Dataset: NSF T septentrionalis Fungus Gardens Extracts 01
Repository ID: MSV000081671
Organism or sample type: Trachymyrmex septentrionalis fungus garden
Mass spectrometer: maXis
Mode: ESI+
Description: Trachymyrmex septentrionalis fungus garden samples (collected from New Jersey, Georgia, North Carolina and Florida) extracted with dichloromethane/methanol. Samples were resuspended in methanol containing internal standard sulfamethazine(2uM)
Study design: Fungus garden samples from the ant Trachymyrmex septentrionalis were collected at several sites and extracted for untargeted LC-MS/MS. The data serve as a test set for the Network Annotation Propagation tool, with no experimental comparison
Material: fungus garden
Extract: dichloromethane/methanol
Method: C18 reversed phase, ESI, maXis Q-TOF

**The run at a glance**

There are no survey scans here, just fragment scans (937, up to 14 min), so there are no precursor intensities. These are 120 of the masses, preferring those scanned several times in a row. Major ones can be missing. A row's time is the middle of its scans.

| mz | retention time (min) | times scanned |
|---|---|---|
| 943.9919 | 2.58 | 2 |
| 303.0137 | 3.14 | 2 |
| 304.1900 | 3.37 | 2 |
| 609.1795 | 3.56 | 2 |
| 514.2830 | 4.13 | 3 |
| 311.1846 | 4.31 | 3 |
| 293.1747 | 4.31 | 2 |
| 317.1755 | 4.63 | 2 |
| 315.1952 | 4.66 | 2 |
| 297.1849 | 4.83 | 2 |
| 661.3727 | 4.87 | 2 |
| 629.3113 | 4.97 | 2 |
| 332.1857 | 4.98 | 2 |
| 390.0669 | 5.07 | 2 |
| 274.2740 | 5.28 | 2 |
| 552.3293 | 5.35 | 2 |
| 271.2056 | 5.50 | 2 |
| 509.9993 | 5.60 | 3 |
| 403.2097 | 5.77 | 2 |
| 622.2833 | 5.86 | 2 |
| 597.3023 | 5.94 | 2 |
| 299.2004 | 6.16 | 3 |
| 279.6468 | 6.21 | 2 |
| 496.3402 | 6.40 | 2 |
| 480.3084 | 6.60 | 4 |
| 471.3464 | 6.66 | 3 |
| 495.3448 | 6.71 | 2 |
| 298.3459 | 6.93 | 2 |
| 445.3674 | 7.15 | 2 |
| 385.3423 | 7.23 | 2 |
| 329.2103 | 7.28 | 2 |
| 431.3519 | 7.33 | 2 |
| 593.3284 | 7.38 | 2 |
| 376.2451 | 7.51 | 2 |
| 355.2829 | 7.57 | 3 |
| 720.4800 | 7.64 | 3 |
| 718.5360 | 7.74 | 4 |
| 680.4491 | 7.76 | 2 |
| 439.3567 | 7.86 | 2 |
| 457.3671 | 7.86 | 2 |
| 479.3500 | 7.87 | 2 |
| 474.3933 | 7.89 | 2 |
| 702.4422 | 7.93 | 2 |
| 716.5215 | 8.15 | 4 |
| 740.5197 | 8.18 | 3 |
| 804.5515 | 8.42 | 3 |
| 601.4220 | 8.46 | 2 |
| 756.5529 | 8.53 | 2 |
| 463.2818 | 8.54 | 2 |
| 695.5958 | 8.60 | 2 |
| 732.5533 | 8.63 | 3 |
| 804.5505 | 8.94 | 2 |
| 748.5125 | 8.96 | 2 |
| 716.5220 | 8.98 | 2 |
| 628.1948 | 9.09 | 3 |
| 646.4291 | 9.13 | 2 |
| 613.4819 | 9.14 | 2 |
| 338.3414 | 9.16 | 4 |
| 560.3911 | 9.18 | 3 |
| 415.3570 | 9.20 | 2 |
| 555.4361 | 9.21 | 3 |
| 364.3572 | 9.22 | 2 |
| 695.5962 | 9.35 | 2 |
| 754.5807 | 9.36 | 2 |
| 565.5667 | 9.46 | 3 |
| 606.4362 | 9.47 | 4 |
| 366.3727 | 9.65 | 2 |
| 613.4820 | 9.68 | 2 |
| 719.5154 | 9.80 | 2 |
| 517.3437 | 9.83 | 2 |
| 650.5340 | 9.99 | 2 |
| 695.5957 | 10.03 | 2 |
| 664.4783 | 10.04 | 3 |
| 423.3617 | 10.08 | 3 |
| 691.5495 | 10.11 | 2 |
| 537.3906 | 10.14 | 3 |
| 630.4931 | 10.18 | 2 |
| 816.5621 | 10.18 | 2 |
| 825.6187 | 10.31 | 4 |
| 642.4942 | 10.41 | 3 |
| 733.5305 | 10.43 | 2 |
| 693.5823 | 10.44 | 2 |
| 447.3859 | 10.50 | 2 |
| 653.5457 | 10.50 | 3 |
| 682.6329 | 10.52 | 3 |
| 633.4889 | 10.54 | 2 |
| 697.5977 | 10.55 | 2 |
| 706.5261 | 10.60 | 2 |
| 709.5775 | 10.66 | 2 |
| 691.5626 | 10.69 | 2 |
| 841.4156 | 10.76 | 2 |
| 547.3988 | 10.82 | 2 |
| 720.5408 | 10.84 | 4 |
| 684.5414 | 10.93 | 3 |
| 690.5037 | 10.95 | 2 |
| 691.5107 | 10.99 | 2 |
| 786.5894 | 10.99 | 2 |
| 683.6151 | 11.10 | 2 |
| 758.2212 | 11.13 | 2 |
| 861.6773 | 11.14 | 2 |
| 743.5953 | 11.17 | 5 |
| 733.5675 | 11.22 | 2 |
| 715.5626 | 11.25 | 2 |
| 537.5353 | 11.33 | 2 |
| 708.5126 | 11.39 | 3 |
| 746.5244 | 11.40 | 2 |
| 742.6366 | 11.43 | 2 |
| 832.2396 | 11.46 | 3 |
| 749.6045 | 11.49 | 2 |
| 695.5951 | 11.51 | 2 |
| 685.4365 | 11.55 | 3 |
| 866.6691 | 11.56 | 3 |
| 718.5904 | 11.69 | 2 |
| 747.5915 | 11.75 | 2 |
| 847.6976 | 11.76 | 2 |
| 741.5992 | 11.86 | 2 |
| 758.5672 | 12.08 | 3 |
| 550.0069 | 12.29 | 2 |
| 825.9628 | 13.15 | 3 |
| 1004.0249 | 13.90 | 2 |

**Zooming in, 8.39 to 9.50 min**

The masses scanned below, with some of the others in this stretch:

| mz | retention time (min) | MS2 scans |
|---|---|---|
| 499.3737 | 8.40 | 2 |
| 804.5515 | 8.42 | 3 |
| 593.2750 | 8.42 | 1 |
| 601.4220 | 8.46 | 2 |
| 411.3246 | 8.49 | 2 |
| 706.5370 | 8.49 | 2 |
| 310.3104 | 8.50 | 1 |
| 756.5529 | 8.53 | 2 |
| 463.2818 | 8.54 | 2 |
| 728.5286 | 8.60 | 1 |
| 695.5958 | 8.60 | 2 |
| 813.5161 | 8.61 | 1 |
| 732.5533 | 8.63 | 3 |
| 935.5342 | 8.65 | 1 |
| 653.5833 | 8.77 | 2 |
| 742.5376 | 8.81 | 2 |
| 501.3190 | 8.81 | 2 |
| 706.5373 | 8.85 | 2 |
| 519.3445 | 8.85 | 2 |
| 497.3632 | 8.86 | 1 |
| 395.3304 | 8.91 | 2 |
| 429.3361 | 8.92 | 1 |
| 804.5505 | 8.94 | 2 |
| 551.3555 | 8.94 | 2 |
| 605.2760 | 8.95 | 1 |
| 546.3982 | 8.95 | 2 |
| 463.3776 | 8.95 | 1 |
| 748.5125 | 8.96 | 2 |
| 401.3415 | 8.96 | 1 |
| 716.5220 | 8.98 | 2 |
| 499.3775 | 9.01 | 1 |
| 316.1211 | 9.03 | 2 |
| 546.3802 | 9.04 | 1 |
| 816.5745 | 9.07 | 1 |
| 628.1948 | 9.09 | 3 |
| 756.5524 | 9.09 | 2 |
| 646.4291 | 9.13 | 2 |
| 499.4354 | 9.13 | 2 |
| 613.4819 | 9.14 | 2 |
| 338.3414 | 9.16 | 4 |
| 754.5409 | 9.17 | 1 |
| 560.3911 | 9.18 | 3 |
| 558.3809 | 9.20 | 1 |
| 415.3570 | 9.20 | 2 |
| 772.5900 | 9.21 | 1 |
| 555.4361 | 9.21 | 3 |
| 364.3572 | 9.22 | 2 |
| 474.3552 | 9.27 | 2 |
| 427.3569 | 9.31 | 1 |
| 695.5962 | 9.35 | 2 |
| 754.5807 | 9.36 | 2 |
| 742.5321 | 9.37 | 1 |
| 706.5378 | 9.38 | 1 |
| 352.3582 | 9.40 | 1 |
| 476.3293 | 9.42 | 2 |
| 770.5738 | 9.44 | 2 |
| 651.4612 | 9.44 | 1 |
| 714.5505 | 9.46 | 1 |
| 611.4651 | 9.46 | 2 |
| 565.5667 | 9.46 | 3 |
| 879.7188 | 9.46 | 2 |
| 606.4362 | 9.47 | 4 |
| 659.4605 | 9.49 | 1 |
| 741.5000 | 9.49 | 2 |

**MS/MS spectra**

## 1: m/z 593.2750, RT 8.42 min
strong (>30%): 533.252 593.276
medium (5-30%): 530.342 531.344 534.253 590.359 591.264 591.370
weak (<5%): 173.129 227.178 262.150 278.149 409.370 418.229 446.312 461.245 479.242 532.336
Tentative composition C35H37N4O5+. This scan alone may not settle the call.

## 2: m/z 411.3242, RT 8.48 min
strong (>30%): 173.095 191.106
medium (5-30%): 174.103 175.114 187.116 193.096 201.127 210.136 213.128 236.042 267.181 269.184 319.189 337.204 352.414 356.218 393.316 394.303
Tentative composition C28H43O2+. Confidence 0.85.
Peak formulas, by exact mass:
393.316 = C28H41O+ loss of H2O
213.128 = C15H17O+
201.127 = C14H17O+
191.106 = C12H15O2+
174.103 = C12H14O+•
173.095 = C12H13O+

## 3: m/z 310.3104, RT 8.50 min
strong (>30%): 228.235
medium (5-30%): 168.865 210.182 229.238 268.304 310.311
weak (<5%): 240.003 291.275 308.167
Ion formula C20H40NO+; adduct and structure open. This scan alone may not settle the call. Some main peaks are unassigned, so the spectrum may be mixed.

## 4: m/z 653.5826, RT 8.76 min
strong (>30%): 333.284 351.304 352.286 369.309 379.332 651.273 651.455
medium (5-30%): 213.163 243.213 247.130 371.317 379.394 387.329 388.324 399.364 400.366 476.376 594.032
Tentative composition C39H77N2O5+.

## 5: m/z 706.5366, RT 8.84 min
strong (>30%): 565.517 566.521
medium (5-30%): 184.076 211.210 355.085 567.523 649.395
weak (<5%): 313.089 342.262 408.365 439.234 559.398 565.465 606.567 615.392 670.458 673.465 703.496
Ion formula C38H77NO8P+; adduct and structure open. Confidence 0.94.
Peak formulas, by exact mass:
565.517 = C36H69O4+
184.076 = C12H10NO+

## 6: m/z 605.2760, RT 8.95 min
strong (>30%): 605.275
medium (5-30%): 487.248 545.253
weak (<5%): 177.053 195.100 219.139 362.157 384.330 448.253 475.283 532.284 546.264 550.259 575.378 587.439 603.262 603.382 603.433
Tentative composition C36H37N4O5+.

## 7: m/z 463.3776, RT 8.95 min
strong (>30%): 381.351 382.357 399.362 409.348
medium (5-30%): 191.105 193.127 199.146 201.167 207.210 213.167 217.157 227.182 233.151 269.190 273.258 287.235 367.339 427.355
Ion formula C29H51O4+; adduct and structure open. Confidence 0.93. Likely class: Steroids and steroid derivatives.
Peak formulas, by exact mass:
427.355 = C29H47O2+ loss of 2 H2O
399.362 = C28H47O+ loss of CH2O2 + H2O
381.351 = C28H45+
273.258 = C20H33+
207.210 = C15H27+

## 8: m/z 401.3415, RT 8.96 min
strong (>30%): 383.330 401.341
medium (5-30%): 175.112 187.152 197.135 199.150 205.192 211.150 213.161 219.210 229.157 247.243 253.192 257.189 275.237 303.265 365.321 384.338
Ion formula C27H45O2+; adduct and structure open. Confidence 1.00. Likely class: Steroids and steroid derivatives.
Structure candidates for C27H44O2 [M+H]+, most likely first:
alfacalcidol, C=C1C(=CC=C2CCCC3(C)C2CCC3C(C)CCCC(C)C)CC(O)CC1O 46%
Calcidiol, C=C1CCC(O)CC1=CC=C1CCCC2(C)C1CCC2C(C)CCCC(C)(C)O 14%
cholesta-5,7-dien-3beta,25-diol, CC(CCCC(C)(C)O)C1CCC2C3=CC=C4CC(O)CCC4(C)C3CCC21C 8%
not listed 32%
Peak formulas, by exact mass:
401.341 = precursor
384.338 = C27H44O+•
383.330 = C27H43O+ loss of H2O
365.321 = C27H41+ loss of 2 H2O
275.237 = C19H31O+
257.189 = C18H25O+
247.243 = C18H31+
229.157 = C16H21O+
219.210 = C16H27+
175.112 = C12H15O+

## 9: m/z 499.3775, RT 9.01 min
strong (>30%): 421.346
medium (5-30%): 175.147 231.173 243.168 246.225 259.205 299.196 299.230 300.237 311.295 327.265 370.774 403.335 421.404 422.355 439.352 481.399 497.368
Ion formula C32H51O4+; adduct and structure open. Confidence 0.95.
Peak formulas, by exact mass:
422.355 = C30H46O+•
421.346 = C30H45O+ loss of C2H6O3
403.335 = C30H43+
311.295 = C20H39O2+
259.205 = C18H27O+
175.147 = C13H19+

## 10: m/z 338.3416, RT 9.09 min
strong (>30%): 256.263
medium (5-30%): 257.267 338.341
Likely N-cyclohexylhexadecanamide, CCCCCCCCCCCCCCCC(=O)NC1CCCCC1 or a close isomer (C22H43NO, [M+H]+). Confidence 0.75.
Peak formulas, by exact mass:
338.341 = precursor
256.263 = C16H34NO+ loss of C6H10

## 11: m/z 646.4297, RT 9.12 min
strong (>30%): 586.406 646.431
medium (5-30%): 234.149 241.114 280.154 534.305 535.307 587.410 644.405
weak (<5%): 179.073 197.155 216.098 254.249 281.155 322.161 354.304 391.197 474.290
Tentative composition C35H61NNaO8+. This scan alone may not settle the call. Confidence 0.68.
Peak formulas, by exact mass:
646.431 = precursor
586.406 = C33H57NNaO6+ loss of C2H4O2
534.305 = C27H45NNaO8+
322.161 = C15H25NNaO5+
280.154 = C15H22NO4+
254.249 = C16H32NO+
234.149 = C14H20NO2+
216.098 = C11H15NNaO2+
179.073 = C13H9N+•

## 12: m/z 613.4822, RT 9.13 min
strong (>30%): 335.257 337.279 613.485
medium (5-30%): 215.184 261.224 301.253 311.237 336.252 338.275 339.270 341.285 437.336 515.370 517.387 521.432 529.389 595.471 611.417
Ion formula C39H65O5+; adduct and structure open. This scan alone may not settle the call.

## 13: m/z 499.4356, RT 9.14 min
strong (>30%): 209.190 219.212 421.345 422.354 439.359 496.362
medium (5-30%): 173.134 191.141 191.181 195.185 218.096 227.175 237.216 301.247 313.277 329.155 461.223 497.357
Tentative composition C30H59O5+. This scan alone may not settle the call. Some main peaks are unassigned, so the spectrum may be mixed.

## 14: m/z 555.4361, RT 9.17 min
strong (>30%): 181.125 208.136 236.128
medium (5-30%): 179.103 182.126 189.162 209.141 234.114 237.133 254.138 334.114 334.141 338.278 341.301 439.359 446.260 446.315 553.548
Ion C31H59N2O6+, likely [M+NH4]+ of C31H55NO6; structure open. This ion alone may not settle the call. Confidence 0.76.
Peak formulas, by exact mass:
439.359 = C30H47O2+
254.138 = C13H20NO4+
236.128 = C13H18NO3+
179.103 = C6H15N2O4+

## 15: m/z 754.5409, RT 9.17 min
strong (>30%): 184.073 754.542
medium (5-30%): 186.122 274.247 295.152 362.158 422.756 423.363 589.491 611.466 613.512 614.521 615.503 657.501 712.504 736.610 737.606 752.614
[M+H]+ of PC 34:4, C42H76NO8P (rule-based lipid annotation).
Peak formulas, by exact mass:
754.542 = precursor
712.504 = C40H73O8P+•
657.501 = C41H70O4P+
423.363 = C30H47O+
184.073 = C5H15NO4P+

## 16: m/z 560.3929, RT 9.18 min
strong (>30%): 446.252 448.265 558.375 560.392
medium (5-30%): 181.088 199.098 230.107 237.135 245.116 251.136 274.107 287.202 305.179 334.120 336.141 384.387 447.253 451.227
Elutes with scan 14, and the two masses fit one molecule, C31H55NO6, as [M+NH4]+ there and [M+Na]+ here. The ion is then C31H55NNaO6+.
Peak formulas, by exact mass:
560.392 = precursor
448.265 = C23H39NNaO6+
446.252 = C23H37NNaO6+
336.141 = C15H23NNaO6+
245.116 = C15H17O3+
237.135 = C13H19NO3+•
199.098 = C13H13NO+•
181.088 = C13H11N+•

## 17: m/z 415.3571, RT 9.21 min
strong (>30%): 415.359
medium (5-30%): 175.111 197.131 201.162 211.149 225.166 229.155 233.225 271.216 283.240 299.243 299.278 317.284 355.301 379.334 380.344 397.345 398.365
Formula candidates: C28H47O2+, score 0.91. Assuming C28H47O2+: assigned ions: 397.345 C28H45O+, 379.334 C28H43+, 317.284 C22H37O+, 175.111 C12H15O+. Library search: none.

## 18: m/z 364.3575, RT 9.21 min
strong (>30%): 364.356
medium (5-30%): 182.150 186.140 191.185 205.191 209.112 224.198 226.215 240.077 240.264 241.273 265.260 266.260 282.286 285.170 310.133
Tentative composition C24H46NO+. This scan alone may not settle the call.

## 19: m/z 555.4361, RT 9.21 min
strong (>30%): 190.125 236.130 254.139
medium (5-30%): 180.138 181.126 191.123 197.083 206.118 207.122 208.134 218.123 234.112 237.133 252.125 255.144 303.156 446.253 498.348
Ion C31H59N2O6+, likely [M+NH4]+ of C31H55NO6; structure open. This ion alone may not settle the call. Confidence 0.78.
Peak formulas, by exact mass:
303.156 = C13H23N2O6+
254.139 = C13H20NO4+
236.130 = C16H16N2+•
234.112 = C13H16NO3+
207.122 = C9H19O5+
206.118 = C12H16NO2+
180.138 = C11H18NO+

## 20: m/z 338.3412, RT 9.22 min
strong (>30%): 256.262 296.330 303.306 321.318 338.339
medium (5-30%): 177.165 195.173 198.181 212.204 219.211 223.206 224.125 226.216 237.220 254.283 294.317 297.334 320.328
Mass differences fit C2H2O to 296.330. Formula candidates: C22H44NO+, score 0.92. If right, neutral C22H43NO, [M+H]+. Assuming C22H44NO+: assigned product ions: 303.306 C22H39+, 296.330 C20H42N+, 256.262 C16H34NO+, 254.283 C17H36N+, 237.220 C16H29O+, 226.216 C14H28NO+, 223.206 C15H27O+, 195.173 C13H23O+. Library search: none.

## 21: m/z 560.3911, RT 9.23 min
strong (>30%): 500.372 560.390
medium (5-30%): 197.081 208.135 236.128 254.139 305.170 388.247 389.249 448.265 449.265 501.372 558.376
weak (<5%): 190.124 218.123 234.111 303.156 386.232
Appears at about the same time as scan 14, and together they fit one molecule, C31H55NO6, as [M+NH4]+ there and [M+Na]+ here. The ion is then C31H55NNaO6+.
Peak formulas, by exact mass:
560.390 = precursor
500.372 = C29H51NNaO4+ loss of C2H4O2
448.265 = C23H39NNaO6+
388.247 = C21H35NNaO4+
386.232 = C21H33NNaO4+
303.156 = C16H24NaO4+
254.139 = C13H20NO4+
236.128 = C13H18NO3+
234.111 = C13H16NO3+
197.081 = C10H13O4+

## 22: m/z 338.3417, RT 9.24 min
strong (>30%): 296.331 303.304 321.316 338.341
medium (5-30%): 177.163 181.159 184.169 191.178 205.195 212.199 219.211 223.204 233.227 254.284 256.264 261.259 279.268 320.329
A weak lead: FA 22:1 amide, C22H43NO, [M+H]+. Confidence 0.66.
Peak formulas, by exact mass:
338.341 = precursor
321.316 = C22H41O+ loss of NH3
303.304 = C22H39+ loss of H2O + NH3
296.331 = C20H42N+ loss of C2H2O
279.268 = C19H35O+ loss of C3H9N
261.259 = C19H33+
256.264 = C16H34NO+ loss of C6H10
254.284 = C17H36N+ loss of C5H8O
184.169 = C11H22NO+
181.159 = C12H21O+
177.163 = C13H21+

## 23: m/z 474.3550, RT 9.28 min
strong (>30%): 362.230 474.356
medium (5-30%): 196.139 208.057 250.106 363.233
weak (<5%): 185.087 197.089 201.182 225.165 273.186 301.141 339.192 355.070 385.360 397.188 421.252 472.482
Tentative composition C29H48NO4+. This scan alone may not settle the call.

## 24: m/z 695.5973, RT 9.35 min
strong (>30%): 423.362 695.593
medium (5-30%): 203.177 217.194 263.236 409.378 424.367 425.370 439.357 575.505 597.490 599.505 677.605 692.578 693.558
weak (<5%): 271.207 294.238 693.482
Tentative composition C46H79O4+. Confidence 0.59.
Peak formulas, by exact mass:
695.593 = precursor
599.505 = C39H67O4+ loss of C7H12
597.490 = C39H65O4+ loss of C7H14
575.505 = C37H67O4+
439.357 = C30H47O2+
423.362 = C30H47O+
263.236 = C18H31O+
217.194 = C16H25+

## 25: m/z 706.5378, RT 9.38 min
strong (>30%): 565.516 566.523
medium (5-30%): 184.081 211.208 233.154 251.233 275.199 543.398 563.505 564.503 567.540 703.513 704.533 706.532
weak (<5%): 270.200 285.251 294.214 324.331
phosphatidylethanolamine; PE 33:0; C38H76NO8P; [M+H]+.
Peak formulas, by exact mass:
706.532 = precursor
565.516 = C36H69O4+
563.505 = C36H67O4+
275.199 = C18H27O2+
233.154 = C15H21O2+

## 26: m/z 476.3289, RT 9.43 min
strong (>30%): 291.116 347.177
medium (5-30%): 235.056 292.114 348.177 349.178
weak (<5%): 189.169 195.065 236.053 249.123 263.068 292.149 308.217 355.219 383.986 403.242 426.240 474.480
Tentative composition C28H47NO3P+. This scan alone may not settle the call.

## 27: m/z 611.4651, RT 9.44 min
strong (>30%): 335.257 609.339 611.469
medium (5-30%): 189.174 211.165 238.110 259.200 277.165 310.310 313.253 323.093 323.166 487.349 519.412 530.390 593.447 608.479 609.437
Tentative composition C39H63O5+. This scan alone may not settle the call. Some main peaks are unassigned, so the spectrum may be mixed.

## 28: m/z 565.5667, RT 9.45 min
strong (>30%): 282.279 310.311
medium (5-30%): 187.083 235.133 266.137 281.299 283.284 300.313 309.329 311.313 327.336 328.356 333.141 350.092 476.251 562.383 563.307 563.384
[M+H]+ of C36H72N2O2; a weak lead is N-[2-(hexadecanoylamino)ethyl]octadecanamide, CCCCCCCCCCCCCCCCCC(=O)NCCNC(=O)CCCCCCCCCCCCCCC or something close to it. This scan alone may not settle the call. Confidence 0.69.
Peak formulas, by exact mass:
328.356 = C21H46NO+
327.336 = C20H43N2O+
310.311 = C20H40NO+
282.279 = C18H36NO+

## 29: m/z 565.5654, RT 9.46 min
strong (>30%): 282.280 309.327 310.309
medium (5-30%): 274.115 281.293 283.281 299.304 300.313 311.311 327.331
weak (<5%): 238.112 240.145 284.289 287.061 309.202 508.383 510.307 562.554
Likely N-[2-(hexadecanoylamino)ethyl]octadecanamide, CCCCCCCCCCCCCCCCCC(=O)NCCNC(=O)CCCCCCCCCCCCCCC or a close isomer (C36H72N2O2, [M+H]+). This scan alone may not settle the call. Confidence 0.74.
Peak formulas, by exact mass:
310.309 = C20H40NO+
309.327 = C20H41N2+
299.304 = C18H39N2O+
282.280 = C18H36NO+

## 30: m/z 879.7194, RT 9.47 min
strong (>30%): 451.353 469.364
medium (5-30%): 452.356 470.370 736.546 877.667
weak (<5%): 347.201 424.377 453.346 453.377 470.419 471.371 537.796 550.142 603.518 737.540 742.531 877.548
Tentative composition C58H96NaO4+. Confidence 0.88. Likely class: Steroids and steroid derivatives.
Peak formulas, by exact mass:
469.364 = C29H50NaO3+
451.353 = C29H48NaO2+

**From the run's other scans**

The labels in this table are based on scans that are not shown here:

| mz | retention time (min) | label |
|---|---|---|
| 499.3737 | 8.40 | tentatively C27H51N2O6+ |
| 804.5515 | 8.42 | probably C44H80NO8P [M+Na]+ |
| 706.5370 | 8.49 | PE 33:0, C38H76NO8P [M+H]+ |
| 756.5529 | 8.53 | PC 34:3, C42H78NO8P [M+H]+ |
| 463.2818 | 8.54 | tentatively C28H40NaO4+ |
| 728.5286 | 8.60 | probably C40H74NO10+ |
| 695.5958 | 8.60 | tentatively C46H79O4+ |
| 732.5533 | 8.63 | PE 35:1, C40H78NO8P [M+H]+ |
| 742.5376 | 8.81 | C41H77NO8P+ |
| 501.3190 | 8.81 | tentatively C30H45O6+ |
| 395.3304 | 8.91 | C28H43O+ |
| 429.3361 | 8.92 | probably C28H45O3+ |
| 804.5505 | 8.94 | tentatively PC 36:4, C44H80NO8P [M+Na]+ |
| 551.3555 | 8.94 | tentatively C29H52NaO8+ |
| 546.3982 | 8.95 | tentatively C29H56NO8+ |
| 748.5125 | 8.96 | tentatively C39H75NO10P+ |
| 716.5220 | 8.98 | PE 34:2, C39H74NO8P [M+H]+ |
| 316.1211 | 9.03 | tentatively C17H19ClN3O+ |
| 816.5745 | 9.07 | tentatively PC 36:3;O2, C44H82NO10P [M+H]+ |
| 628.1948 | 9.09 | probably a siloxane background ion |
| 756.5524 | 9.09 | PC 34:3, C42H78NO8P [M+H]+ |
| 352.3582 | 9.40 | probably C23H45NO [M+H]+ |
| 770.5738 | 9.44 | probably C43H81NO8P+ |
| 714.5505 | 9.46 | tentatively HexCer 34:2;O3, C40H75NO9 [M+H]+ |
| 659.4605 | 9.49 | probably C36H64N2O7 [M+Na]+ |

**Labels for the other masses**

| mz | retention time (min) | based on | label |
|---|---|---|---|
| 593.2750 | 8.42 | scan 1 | tentatively C35H37N4O5+ |
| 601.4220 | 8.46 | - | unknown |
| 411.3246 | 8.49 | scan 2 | tentatively C28H43O2+ |
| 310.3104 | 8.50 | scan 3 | probably C20H40NO+ (the spectrum may be mixed) |
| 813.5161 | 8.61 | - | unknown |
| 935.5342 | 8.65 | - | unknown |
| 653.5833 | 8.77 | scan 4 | tentatively C39H77N2O5+ |
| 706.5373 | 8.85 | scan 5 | C38H77NO8P+ |
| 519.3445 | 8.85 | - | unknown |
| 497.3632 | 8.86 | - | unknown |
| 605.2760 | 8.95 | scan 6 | tentatively C36H37N4O5+ |
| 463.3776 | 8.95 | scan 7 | C29H51O4+ |
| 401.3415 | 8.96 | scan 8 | C27H45O2+ |
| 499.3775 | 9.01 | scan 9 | C32H51O4+ |
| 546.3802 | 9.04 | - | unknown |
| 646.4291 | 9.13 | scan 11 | tentatively C35H61NNaO8+ |
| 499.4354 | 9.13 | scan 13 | tentatively C30H59O5+ (the spectrum may be mixed) |
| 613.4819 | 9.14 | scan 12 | probably C39H65O5+ |
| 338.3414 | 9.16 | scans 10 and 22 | likely N-cyclohexylhexadecanamide or an isomer, C22H43NO [M+H]+, usually a lab contaminant |
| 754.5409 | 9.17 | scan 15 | PC 34:4, C42H76NO8P [M+H]+ |
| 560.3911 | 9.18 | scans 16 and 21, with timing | probably [M+Na]+ of the molecule that gives 555.4361 (C31H55NO6) |
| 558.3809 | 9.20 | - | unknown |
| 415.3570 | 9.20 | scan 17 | unknown |
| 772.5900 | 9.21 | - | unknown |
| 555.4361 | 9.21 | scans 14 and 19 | probably C31H55NO6 [M+NH4]+ |
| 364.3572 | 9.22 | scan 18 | tentatively C24H46NO+ |
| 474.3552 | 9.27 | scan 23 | tentatively C29H48NO4+ |
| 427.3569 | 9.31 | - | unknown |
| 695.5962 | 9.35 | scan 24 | tentatively C46H79O4+ |
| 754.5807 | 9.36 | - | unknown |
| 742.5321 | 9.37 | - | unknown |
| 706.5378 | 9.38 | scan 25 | PE 33:0, C38H76NO8P [M+H]+ |
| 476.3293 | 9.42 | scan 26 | tentatively C28H47NO3P+ |
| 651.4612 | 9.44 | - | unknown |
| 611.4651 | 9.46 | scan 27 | tentatively C39H63O5+ (the spectrum may be mixed) |
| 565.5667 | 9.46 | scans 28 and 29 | likely N-[2-(hexadecanoylamino)ethyl]octadecanamide or an isomer, C36H72N2O2 [M+H]+, usually a lab contaminant |
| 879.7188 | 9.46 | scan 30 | tentatively C58H96NaO4+ |
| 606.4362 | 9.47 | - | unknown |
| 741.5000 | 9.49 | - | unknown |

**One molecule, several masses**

- At 9.21 min, 2 masses probably come from one molecule, C31H55NO6: 555.4361 [M+NH4]+ and 560.3911 [M+Na]+.